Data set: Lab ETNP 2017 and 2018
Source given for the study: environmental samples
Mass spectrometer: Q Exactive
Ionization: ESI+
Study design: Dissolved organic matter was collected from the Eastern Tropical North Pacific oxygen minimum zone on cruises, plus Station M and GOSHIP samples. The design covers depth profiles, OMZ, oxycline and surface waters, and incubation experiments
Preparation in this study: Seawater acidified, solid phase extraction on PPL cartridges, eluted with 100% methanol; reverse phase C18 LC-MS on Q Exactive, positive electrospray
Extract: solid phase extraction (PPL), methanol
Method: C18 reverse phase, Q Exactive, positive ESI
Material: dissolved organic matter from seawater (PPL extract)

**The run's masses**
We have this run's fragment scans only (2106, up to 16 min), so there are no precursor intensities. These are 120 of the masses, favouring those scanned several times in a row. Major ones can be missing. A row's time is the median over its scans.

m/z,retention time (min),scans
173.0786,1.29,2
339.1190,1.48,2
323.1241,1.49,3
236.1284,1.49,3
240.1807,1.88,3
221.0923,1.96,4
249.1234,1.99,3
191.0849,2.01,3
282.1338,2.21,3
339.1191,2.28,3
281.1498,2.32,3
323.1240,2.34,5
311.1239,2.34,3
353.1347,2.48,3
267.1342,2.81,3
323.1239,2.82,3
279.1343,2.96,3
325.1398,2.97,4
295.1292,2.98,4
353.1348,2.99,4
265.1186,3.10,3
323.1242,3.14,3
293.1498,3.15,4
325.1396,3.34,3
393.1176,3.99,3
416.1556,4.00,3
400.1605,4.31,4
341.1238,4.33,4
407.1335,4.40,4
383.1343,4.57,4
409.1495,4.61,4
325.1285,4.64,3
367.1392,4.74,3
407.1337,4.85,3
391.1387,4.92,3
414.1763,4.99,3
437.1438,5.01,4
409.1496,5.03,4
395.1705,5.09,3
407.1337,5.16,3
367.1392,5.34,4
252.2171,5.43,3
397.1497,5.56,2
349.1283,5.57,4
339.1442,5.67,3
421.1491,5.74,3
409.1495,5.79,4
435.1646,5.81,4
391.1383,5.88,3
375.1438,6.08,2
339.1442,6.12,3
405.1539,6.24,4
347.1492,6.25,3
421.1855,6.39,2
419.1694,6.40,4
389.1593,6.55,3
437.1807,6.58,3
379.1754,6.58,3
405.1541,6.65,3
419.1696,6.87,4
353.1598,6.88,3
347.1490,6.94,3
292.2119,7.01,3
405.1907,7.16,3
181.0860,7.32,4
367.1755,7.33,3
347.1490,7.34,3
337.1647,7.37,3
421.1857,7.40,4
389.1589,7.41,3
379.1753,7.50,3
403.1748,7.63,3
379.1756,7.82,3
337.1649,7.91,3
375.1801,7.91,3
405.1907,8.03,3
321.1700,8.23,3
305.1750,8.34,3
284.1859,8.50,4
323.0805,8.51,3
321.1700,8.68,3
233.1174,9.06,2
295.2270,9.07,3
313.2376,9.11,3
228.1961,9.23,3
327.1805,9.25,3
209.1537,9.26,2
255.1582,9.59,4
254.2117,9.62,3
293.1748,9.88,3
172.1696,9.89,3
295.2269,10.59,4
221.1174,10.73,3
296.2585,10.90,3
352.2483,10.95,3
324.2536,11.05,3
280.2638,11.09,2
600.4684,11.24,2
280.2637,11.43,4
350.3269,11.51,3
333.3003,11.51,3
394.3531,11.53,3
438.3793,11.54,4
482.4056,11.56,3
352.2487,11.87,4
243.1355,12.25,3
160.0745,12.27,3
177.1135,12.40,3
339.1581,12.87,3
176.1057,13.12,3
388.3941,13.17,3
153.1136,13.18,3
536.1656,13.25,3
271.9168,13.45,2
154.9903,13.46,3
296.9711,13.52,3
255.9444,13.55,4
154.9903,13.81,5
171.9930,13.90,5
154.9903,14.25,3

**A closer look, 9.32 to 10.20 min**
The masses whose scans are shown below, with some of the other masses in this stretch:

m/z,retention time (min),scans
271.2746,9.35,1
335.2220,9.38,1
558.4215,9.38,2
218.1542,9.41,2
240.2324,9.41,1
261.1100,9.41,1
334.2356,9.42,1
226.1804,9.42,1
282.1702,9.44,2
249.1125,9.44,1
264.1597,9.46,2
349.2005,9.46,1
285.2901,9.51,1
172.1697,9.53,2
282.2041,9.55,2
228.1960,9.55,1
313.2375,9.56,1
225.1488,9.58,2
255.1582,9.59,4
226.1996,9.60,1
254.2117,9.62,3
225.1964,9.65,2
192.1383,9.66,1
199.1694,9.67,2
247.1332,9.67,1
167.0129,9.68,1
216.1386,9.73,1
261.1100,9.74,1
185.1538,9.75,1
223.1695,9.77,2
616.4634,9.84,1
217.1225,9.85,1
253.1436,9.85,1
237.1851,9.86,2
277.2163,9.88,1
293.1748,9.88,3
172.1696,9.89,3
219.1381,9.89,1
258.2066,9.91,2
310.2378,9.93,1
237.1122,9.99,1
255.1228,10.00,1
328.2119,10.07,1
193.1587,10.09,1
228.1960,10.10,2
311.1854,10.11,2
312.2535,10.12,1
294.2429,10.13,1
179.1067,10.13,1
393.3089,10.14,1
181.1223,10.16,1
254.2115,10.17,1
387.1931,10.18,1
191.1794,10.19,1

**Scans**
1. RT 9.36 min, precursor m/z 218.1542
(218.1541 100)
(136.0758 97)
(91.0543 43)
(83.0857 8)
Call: Likely N-Cyclohexyl-2-phenylacetamide, O=C(Cc1ccccc1)NC1CCCCC1 (C14H19NO, [M+H]+). Estimated probability 0.74.
Fragment ions: 83.0857 C6H11+; 91.0543 C7H7+ benzyl/tropylium; 136.0758 C8H10NO+; 218.1541 C14H20NO+ precursor
Ranked candidates for C14H19NO [M+H]+: 74% N-Cyclohexyl-2-phenylacetamide, O=C(Cc1ccccc1)NC1CCCCC1; 26% none of these

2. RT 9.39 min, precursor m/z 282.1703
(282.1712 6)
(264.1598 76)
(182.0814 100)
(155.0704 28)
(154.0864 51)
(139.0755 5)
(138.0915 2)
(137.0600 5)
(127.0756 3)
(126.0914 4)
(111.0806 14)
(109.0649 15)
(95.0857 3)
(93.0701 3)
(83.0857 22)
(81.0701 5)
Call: Likely formula C15H23NO4 ([M+H]+, ion C15H24NO4+). Estimated probability 0.93.
Fragment ions: 81.0701 C6H9+; 83.0857 C6H11+; 109.0649 C7H9O+; 111.0806 C7H11O+; 137.0600 C8H9O2+; 139.0755 C8H11O2+; 154.0864 C8H12NO2+; 155.0704 C8H11O3+; 182.0814 C9H12NO3+; 264.1598 C15H22NO3+; 282.1712 C15H24NO4+ precursor

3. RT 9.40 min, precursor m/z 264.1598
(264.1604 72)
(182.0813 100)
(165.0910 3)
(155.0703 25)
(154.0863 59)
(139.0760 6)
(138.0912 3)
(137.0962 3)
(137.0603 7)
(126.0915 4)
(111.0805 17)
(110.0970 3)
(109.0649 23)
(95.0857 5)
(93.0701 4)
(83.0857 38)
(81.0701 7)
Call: Comes out with scan 2, and together they fit one molecule, C15H23NO4, as [M+H]+ there and [M+H-H2O]+ here. The ion is then C15H22NO3+.
Fragment ions: 81.0701 C6H9+; 83.0857 C6H11+; 95.0857 C7H11+; 109.0649 C7H9O+; 111.0805 C7H11O+; 126.0915 C7H12NO+; 137.0603 C8H9O2+; 139.0760 C8H11O2+; 154.0863 C8H12NO2+; 155.0703 C8H11O3+; 182.0813 C9H12NO3+; 264.1604 C15H22NO3+ precursor

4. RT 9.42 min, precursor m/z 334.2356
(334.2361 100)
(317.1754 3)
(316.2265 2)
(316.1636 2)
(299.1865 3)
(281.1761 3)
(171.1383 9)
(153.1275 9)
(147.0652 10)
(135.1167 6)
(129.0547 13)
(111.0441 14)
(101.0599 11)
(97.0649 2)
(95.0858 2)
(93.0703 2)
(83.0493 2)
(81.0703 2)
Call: Composition C18H33NNaO3+; not identified further. Another ion of the same compound would help confirm this. Estimated probability 0.96.
Fragment ions: 81.0703 C6H9+; 83.0493 C5H7O+; 93.0703 C7H9+; 95.0858 C7H11+; 97.0649 C6H9O+; 101.0599 C5H9O2+; 111.0441 C6H7O2+; 129.0547 C6H9O3+; 135.1167 C10H15+; 153.1275 C10H17O+; 171.1383 C10H19O2+; 334.2361 C18H33NNaO3+ precursor

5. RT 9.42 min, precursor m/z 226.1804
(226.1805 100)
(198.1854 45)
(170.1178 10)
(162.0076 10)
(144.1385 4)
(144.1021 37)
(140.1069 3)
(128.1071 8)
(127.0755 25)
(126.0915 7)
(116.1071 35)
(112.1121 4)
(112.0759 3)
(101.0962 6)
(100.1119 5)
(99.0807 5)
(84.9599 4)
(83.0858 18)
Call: Likely formula C13H23NO2 ([M+H]+, ion C13H24NO2+). Estimated probability 0.85.
Fragment ions: 83.0858 C6H11+; 99.0807 C6H11O+; 100.1119 C6H14N+; 101.0962 C6H13O+; 112.0759 C6H10NO+; 112.1121 C7H14N+; 116.1071 C6H14NO+; 126.0915 C7H12NO+; 127.0755 C7H11O2+; 128.1071 C7H14NO+; 140.1069 C8H14NO+; 144.1021 C7H14NO2+; 144.1385 C8H18NO+; 170.1178 C9H16NO2+; 198.1854 C12H24NO+; 226.1805 C13H24NO2+ precursor

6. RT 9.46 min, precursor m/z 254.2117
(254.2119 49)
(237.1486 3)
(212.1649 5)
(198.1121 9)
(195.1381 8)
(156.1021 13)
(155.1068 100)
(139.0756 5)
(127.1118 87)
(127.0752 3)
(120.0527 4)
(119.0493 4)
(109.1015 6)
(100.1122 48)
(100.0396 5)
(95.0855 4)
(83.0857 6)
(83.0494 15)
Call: Composition C15H28NO2+; not identified further. Estimated probability 1.00.
Fragment ions: 83.0494 C5H7O+; 83.0857 C6H11+; 100.0396 C4H6NO2+; 100.1122 C6H14N+; 109.1015 C8H13+; 127.1118 C8H15O+; 139.0756 C8H11O2+; 155.1068 C9H15O2+; 156.1021 C8H14NO2+; 195.1381 C12H19O2+; 212.1649 C12H22NO2+; 254.2119 C15H28NO2+ precursor

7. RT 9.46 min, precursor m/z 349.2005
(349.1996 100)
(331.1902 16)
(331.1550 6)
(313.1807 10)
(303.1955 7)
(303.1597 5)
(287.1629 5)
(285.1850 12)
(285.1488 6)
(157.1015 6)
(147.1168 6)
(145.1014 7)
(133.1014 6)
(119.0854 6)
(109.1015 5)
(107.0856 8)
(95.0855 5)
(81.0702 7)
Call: Composition C20H29O5+; not identified further. Estimated probability 1.00.
Fragment ions: 81.0702 C6H9+; 95.0855 C7H11+; 107.0856 C8H11+; 109.1015 C8H13+; 119.0854 C9H11+; 133.1014 C10H13+; 145.1014 C11H13+; 147.1168 C11H15+; 157.1015 C12H13+; 285.1488 C18H21O3+; 285.1850 C19H25O2+; 303.1597 C18H23O4+; 303.1955 C19H27O3+; 313.1807 C20H25O3+; 331.1902 C20H27O4+; 349.1996 C20H29O5+ precursor

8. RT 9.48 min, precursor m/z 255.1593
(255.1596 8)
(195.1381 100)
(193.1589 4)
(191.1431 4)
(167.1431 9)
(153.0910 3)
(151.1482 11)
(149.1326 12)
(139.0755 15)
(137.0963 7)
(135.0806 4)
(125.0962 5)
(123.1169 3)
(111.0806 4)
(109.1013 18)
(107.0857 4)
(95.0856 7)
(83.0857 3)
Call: Composition C14H23O4+; not identified further. Estimated probability 0.99.
Fragment ions: 95.0856 C7H11+; 109.1013 C8H13+; 125.0962 C8H13O+; 135.0806 C9H11O+; 137.0963 C9H13O+; 139.0755 C8H11O2+; 149.1326 C11H17+; 151.1482 C11H19+; 167.1431 C11H19O+; 191.1431 C13H19O+; 195.1381 C12H19O2+; 255.1596 C14H23O4+ precursor

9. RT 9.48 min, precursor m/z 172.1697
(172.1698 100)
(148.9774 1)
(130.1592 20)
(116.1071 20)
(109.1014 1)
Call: Likely formula C10H21NO ([M+H]+, ion C10H22NO+). Estimated probability 0.98. Likely class: Carboxylic acids and derivatives.
Fragment ions: 109.1014 C8H13+; 116.1071 C6H14NO+; 130.1592 C8H20N+; 172.1698 C10H22NO+ precursor
Ranked candidates for C10H21NO [M+H]+: 17% N,N-Dibutylacetamide, CCCCN(CCCC)C(C)=O; 83% none of these

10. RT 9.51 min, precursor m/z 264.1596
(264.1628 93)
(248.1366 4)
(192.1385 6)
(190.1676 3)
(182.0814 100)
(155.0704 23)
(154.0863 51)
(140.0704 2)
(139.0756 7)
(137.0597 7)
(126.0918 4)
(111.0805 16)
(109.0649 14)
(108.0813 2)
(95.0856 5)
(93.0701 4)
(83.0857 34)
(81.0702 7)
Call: Elutes with scan 2, and together they fit one molecule, C15H23NO4, as [M+H]+ there and [M+H-H2O]+ here. Going by this scan only: Candidate ion formulas, none certain: C15H22NO3+, score 0.90. Under C15H22NO3+: assigned ions: 192.1385 C12H18NO+, 182.0814 C9H12NO3+, 155.0704 C8H11O3+, 154.0863 C8H12NO2+, 139.0756 C8H11O2+, 137.0597 C8H9O2+, 111.0805 C7H11O+, 109.0649 C7H9O+, 95.0856 C7H11+, 93.0701 C7H9+, 83.0857 C6H11+, 81.0702 C6H9+. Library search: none.

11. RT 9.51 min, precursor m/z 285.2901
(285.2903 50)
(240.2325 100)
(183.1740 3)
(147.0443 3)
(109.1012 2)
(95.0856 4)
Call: N-[3-(Dimethylamino)propyl]dodecanamide, CCCCCCCCCCCC(=O)NCCCN(C)C or a close isomer (C17H36N2O, [M+H]+). Estimated probability 0.92. Likely class: Fatty Acyls.
Fragment ions: 240.2325 C15H30NO+; 285.2903 C17H37N2O+ precursor
Ranked candidates for C17H36N2O [M+H]+: 44% N-[3-(Dimethylamino)propyl]dodecanamide, CCCCCCCCCCCC(=O)NCCCN(C)C; 56% none of these

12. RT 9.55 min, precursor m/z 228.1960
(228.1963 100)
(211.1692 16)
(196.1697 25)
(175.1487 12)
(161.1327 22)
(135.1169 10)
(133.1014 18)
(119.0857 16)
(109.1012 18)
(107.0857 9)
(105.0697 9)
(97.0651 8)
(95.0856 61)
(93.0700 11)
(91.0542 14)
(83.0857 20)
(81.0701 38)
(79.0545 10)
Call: Composition C13H26NO2+; not identified further. Estimated probability 1.00.
Fragment ions: 79.0545 C6H7+; 81.0701 C6H9+; 83.0857 C6H11+; 91.0542 C7H7+; 93.0700 C7H9+; 95.0856 C7H11+; 97.0651 C6H9O+; 105.0697 C8H9+; 107.0857 C8H11+; 109.1012 C8H13+; 119.0857 C9H11+; 133.1014 C10H13+; 135.1169 C10H15+; 161.1327 C12H17+; 175.1487 C13H19+; 196.1697 C12H22NO+; 211.1692 C13H23O2+; 228.1963 C13H26NO2+ precursor

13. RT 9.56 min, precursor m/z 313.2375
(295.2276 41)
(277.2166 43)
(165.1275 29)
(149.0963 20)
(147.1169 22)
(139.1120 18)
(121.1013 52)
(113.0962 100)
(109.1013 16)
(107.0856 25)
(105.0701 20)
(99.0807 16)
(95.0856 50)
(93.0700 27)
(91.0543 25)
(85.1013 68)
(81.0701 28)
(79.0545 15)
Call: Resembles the [M+H-H2O]+ spectrum of FA 18:2;O3 (m/z 311.2217); the precursor differs by +H2. 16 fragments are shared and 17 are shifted. That gives C18H33O4+. Treat the relationship as a lead only.
Fragment ions: 79.0545 C6H7+; 81.0701 C6H9+; 85.1013 C6H13+; 91.0543 C7H7+; 93.0700 C7H9+; 95.0856 C7H11+; 99.0807 C6H11O+; 105.0701 C8H9+; 107.0856 C8H11+; 109.1013 C8H13+; 113.0962 C7H13O+; 121.1013 C9H13+; 139.1120 C9H15O+; 147.1169 C11H15+; 149.0963 C10H13O+; 165.1275 C11H17O+; 277.2166 C18H29O2+; 295.2276 C18H31O3+

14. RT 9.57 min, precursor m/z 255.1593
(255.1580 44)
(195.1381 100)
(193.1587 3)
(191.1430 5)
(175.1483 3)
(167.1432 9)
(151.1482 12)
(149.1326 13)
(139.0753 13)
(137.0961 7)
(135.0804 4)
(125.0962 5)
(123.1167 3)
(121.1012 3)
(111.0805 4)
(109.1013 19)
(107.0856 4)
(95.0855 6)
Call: Composition C14H23O4+; not identified further. Estimated probability 0.99.
Fragment ions: 95.0855 C7H11+; 109.1013 C8H13+; 111.0805 C7H11O+; 125.0962 C8H13O+; 135.0804 C9H11O+; 137.0961 C9H13O+; 139.0753 C8H11O2+; 149.1326 C11H17+; 151.1482 C11H19+; 167.1432 C11H19O+; 191.1430 C13H19O+; 195.1381 C12H19O2+; 255.1580 C14H23O4+ precursor

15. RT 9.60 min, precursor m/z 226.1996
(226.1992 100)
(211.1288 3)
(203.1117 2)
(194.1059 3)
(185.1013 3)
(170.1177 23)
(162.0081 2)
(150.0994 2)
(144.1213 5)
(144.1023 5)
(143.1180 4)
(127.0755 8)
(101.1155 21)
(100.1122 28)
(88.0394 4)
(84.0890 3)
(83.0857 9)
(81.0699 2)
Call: Composition C13H25N2O+; not identified further. The selected precursor is its M+1 isotope peak.

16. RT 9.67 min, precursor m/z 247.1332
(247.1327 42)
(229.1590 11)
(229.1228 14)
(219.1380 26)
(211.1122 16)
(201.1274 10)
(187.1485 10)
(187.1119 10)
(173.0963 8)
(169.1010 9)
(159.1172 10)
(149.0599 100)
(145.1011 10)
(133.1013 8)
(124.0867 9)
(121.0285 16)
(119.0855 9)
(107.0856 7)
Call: Composition C15H19O3+; not identified further. Estimated probability 1.00.
Fragment ions: 107.0856 C8H11+; 119.0855 C9H11+; 121.0285 C7H5O2+; 133.1013 C10H13+; 145.1011 C11H13+; 149.0599 C9H9O2+; 159.1172 C12H15+; 169.1010 C13H13+; 173.0963 C12H13O+; 187.1119 C13H15O+; 201.1274 C14H17O+; 211.1122 C15H15O+; 219.1380 C14H19O2+; 229.1228 C15H17O2+; 247.1327 C15H19O3+ precursor

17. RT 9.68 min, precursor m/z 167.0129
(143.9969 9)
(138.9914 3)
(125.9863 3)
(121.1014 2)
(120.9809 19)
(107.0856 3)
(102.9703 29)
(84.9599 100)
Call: Likely inorganic or metal-containing ion. Estimated probability 0.80.

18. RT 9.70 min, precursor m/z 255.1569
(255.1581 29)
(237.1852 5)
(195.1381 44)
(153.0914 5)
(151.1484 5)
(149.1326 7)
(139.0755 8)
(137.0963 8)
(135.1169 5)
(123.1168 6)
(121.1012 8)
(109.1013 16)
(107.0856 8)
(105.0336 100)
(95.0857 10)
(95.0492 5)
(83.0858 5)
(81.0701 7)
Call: Tentative composition C12H24NaO4+. A better scan would help confirm this.

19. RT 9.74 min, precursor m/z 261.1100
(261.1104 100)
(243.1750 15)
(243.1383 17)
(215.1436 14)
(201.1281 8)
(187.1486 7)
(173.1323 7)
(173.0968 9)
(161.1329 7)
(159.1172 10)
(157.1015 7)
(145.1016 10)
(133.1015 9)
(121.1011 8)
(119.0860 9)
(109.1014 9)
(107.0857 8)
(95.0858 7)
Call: Likely formula C13H18O4 ([M+Na]+, ion C13H18NaO4+). Estimated probability 0.82.
Fragment ions: 95.0858 C7H11+; 107.0857 C8H11+; 109.1014 C8H13+; 119.0860 C9H11+; 121.1011 C9H13+; 133.1015 C10H13+; 145.1016 C11H13+; 157.1015 C12H13+; 159.1172 C12H15+; 173.0968 C12H13O+; 261.1104 C13H18NaO4+ precursor

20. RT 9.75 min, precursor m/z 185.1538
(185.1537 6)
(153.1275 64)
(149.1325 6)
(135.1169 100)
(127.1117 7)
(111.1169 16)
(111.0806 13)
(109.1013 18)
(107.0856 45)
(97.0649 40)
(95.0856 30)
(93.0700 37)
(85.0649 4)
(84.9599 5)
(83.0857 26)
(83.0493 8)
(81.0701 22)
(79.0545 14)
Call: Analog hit: 10-Hydroxydecanoic acid | O=C(O)CCCCCCCCCO | [M+H-H2O]+ | delta +14.0157 | +CH2. 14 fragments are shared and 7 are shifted. Ion formula C11H21O2+. Probably one more CH2 (methylated form or homolog); the site is not known. The formula is firmer than the structure.
Fragment ions: 79.0545 C6H7+; 81.0701 C6H9+; 83.0493 C5H7O+; 83.0857 C6H11+; 85.0649 C5H9O+; 93.0700 C7H9+; 95.0856 C7H11+; 97.0649 C6H9O+; 107.0856 C8H11+; 109.1013 C8H13+; 111.0806 C7H11O+; 111.1169 C8H15+; 127.1117 C8H15O+; 135.1169 C10H15+; 149.1325 C11H17+; 153.1275 C10H17O+; 185.1537 C11H21O2+ precursor

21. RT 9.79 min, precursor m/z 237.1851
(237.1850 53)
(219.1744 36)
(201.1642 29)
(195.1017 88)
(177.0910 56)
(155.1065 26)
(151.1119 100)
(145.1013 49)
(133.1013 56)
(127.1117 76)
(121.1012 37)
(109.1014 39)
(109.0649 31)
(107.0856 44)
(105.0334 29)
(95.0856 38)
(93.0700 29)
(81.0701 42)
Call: Likely formula C15H24O2 ([M+H]+, ion C15H25O2+). Estimated probability 0.76.
Fragment ions: 81.0701 C6H9+; 93.0700 C7H9+; 95.0856 C7H11+; 105.0334 C7H5O+; 107.0856 C8H11+; 109.0649 C7H9O+; 109.1014 C8H13+; 121.1012 C9H13+; 127.1117 C8H15O+; 133.1013 C10H13+; 151.1119 C10H15O+; 155.1065 C9H15O2+; 201.1642 C15H21+; 219.1744 C15H23O+; 237.1850 C15H25O2+ precursor

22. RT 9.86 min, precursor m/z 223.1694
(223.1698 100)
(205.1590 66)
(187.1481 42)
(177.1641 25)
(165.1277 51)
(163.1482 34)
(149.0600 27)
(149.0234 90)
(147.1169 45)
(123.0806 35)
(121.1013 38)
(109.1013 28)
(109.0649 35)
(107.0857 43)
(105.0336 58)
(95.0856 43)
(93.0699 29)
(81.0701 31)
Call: Composition C14H23O2+; not identified further. Estimated probability 1.00.
Fragment ions: 81.0701 C6H9+; 93.0699 C7H9+; 95.0856 C7H11+; 105.0336 C7H5O+; 107.0857 C8H11+; 109.0649 C7H9O+; 109.1013 C8H13+; 121.1013 C9H13+; 123.0806 C8H11O+; 147.1169 C11H15+; 163.1482 C12H19+; 165.1277 C11H17O+; 177.1641 C13H21+; 187.1481 C14H19+; 205.1590 C14H21O+; 223.1698 C14H23O2+ precursor

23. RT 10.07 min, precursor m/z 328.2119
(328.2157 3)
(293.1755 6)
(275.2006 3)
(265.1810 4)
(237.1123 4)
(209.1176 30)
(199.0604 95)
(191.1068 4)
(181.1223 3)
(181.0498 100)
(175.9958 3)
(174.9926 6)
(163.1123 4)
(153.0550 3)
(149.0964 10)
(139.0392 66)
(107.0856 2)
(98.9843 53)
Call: Likely formula C17H26O5 ([M+NH4]+, ion C17H30NO5+). Estimated probability 0.86.
Fragment ions: 139.0392 C7H7O3+; 149.0964 C10H13O+; 199.0604 C9H11O5+; 209.1176 C12H17O3+; 293.1755 C17H25O4+; 328.2157 C17H30NO5+ precursor

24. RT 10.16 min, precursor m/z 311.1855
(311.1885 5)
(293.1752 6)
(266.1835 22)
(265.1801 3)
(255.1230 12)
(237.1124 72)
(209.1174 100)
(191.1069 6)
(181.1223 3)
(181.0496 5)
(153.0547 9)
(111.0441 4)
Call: Appears at about the same time as scan 23, and the two masses fit one molecule, C17H26O5, as [M+NH4]+ there and [M+H]+ here. So this ion is probably C17H27O5+.
Fragment ions: 111.0441 C6H7O2+; 153.0547 C8H9O3+; 181.0496 C9H9O4+; 191.1069 C12H15O2+; 209.1174 C12H17O3+; 237.1124 C13H17O4+; 255.1230 C13H19O5+; 293.1752 C17H25O4+; 311.1885 C17H27O5+ precursor

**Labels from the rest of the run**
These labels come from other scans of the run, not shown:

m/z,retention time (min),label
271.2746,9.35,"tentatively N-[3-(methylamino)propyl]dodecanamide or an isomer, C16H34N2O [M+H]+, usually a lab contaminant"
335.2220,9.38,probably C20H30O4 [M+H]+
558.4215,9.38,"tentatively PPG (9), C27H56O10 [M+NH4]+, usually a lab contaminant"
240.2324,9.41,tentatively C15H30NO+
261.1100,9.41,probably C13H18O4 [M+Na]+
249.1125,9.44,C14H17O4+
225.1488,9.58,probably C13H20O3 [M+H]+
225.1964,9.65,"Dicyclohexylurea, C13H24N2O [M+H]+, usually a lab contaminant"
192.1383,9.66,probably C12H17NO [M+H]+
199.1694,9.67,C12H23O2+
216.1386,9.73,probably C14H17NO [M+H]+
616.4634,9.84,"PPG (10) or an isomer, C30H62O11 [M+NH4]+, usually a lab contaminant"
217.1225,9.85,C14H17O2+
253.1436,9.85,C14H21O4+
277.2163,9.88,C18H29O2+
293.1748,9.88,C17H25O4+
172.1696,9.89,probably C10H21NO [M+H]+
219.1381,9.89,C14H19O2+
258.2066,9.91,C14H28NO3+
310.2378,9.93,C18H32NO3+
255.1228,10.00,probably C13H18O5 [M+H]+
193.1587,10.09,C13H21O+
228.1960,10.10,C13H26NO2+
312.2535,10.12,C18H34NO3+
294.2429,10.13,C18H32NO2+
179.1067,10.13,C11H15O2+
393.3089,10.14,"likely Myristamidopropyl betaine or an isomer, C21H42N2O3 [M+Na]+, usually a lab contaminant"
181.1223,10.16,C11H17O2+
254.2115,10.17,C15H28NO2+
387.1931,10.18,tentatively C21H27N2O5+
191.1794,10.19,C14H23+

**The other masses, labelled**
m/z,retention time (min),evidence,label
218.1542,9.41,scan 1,"likely N-Cyclohexyl-2-phenylacetamide, C14H19NO [M+H]+"
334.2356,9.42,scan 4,probably C18H33NNaO3+
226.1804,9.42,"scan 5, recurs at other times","probably C13H23NO2 [M+H]+ (perhaps background, or a peak's tail)"
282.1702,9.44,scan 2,probably C15H23NO4 [M+H]+
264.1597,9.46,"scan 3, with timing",probably [M+H-H2O]+ of the molecule that gives 282.1702 (C15H23NO4)
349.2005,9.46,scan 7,C20H29O5+
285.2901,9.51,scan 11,"N-[3-(Dimethylamino)propyl]dodecanamide or an isomer, C17H36N2O [M+H]+, usually a lab contaminant"
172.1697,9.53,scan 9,probably C10H21NO [M+H]+
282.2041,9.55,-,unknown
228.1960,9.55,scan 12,C13H26NO2+
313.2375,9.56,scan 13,C18H33O4+
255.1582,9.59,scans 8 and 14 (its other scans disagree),C14H23O4+
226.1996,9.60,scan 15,perhaps an isotope peak of C13H25N2O+
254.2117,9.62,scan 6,C15H28NO2+
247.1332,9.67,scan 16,C15H19O3+
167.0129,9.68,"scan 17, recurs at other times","probably an inorganic or metal-containing ion (perhaps background, or a peak's tail)"
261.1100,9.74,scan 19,probably C13H18O4 [M+Na]+
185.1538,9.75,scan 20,C11H21O2+
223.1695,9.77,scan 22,C14H23O2+
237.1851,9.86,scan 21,probably C15H24O2 [M+H]+
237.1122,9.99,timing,probably [M+H-H2O]+ of the molecule that gives 255.1228 (C13H18O5)
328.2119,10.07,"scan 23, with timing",probably [M+NH4]+ of the molecule that gives 311.1854 (C17H26O5)
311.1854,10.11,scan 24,probably C17H26O5 [M+H]+

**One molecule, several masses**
- At 9.44 min, 2 masses probably come from one molecule, C15H23NO4: 282.1702 [M+H]+ and 264.1597 [M+H-H2O]+.
- At 10.00 min, 2 masses probably come from one molecule, C13H18O5: 255.1228 [M+H]+ and 237.1122 [M+H-H2O]+.
- At 10.11 min, 2 masses probably come from one molecule, C17H26O5: 311.1854 [M+H]+ and 328.2119 [M+NH4]+.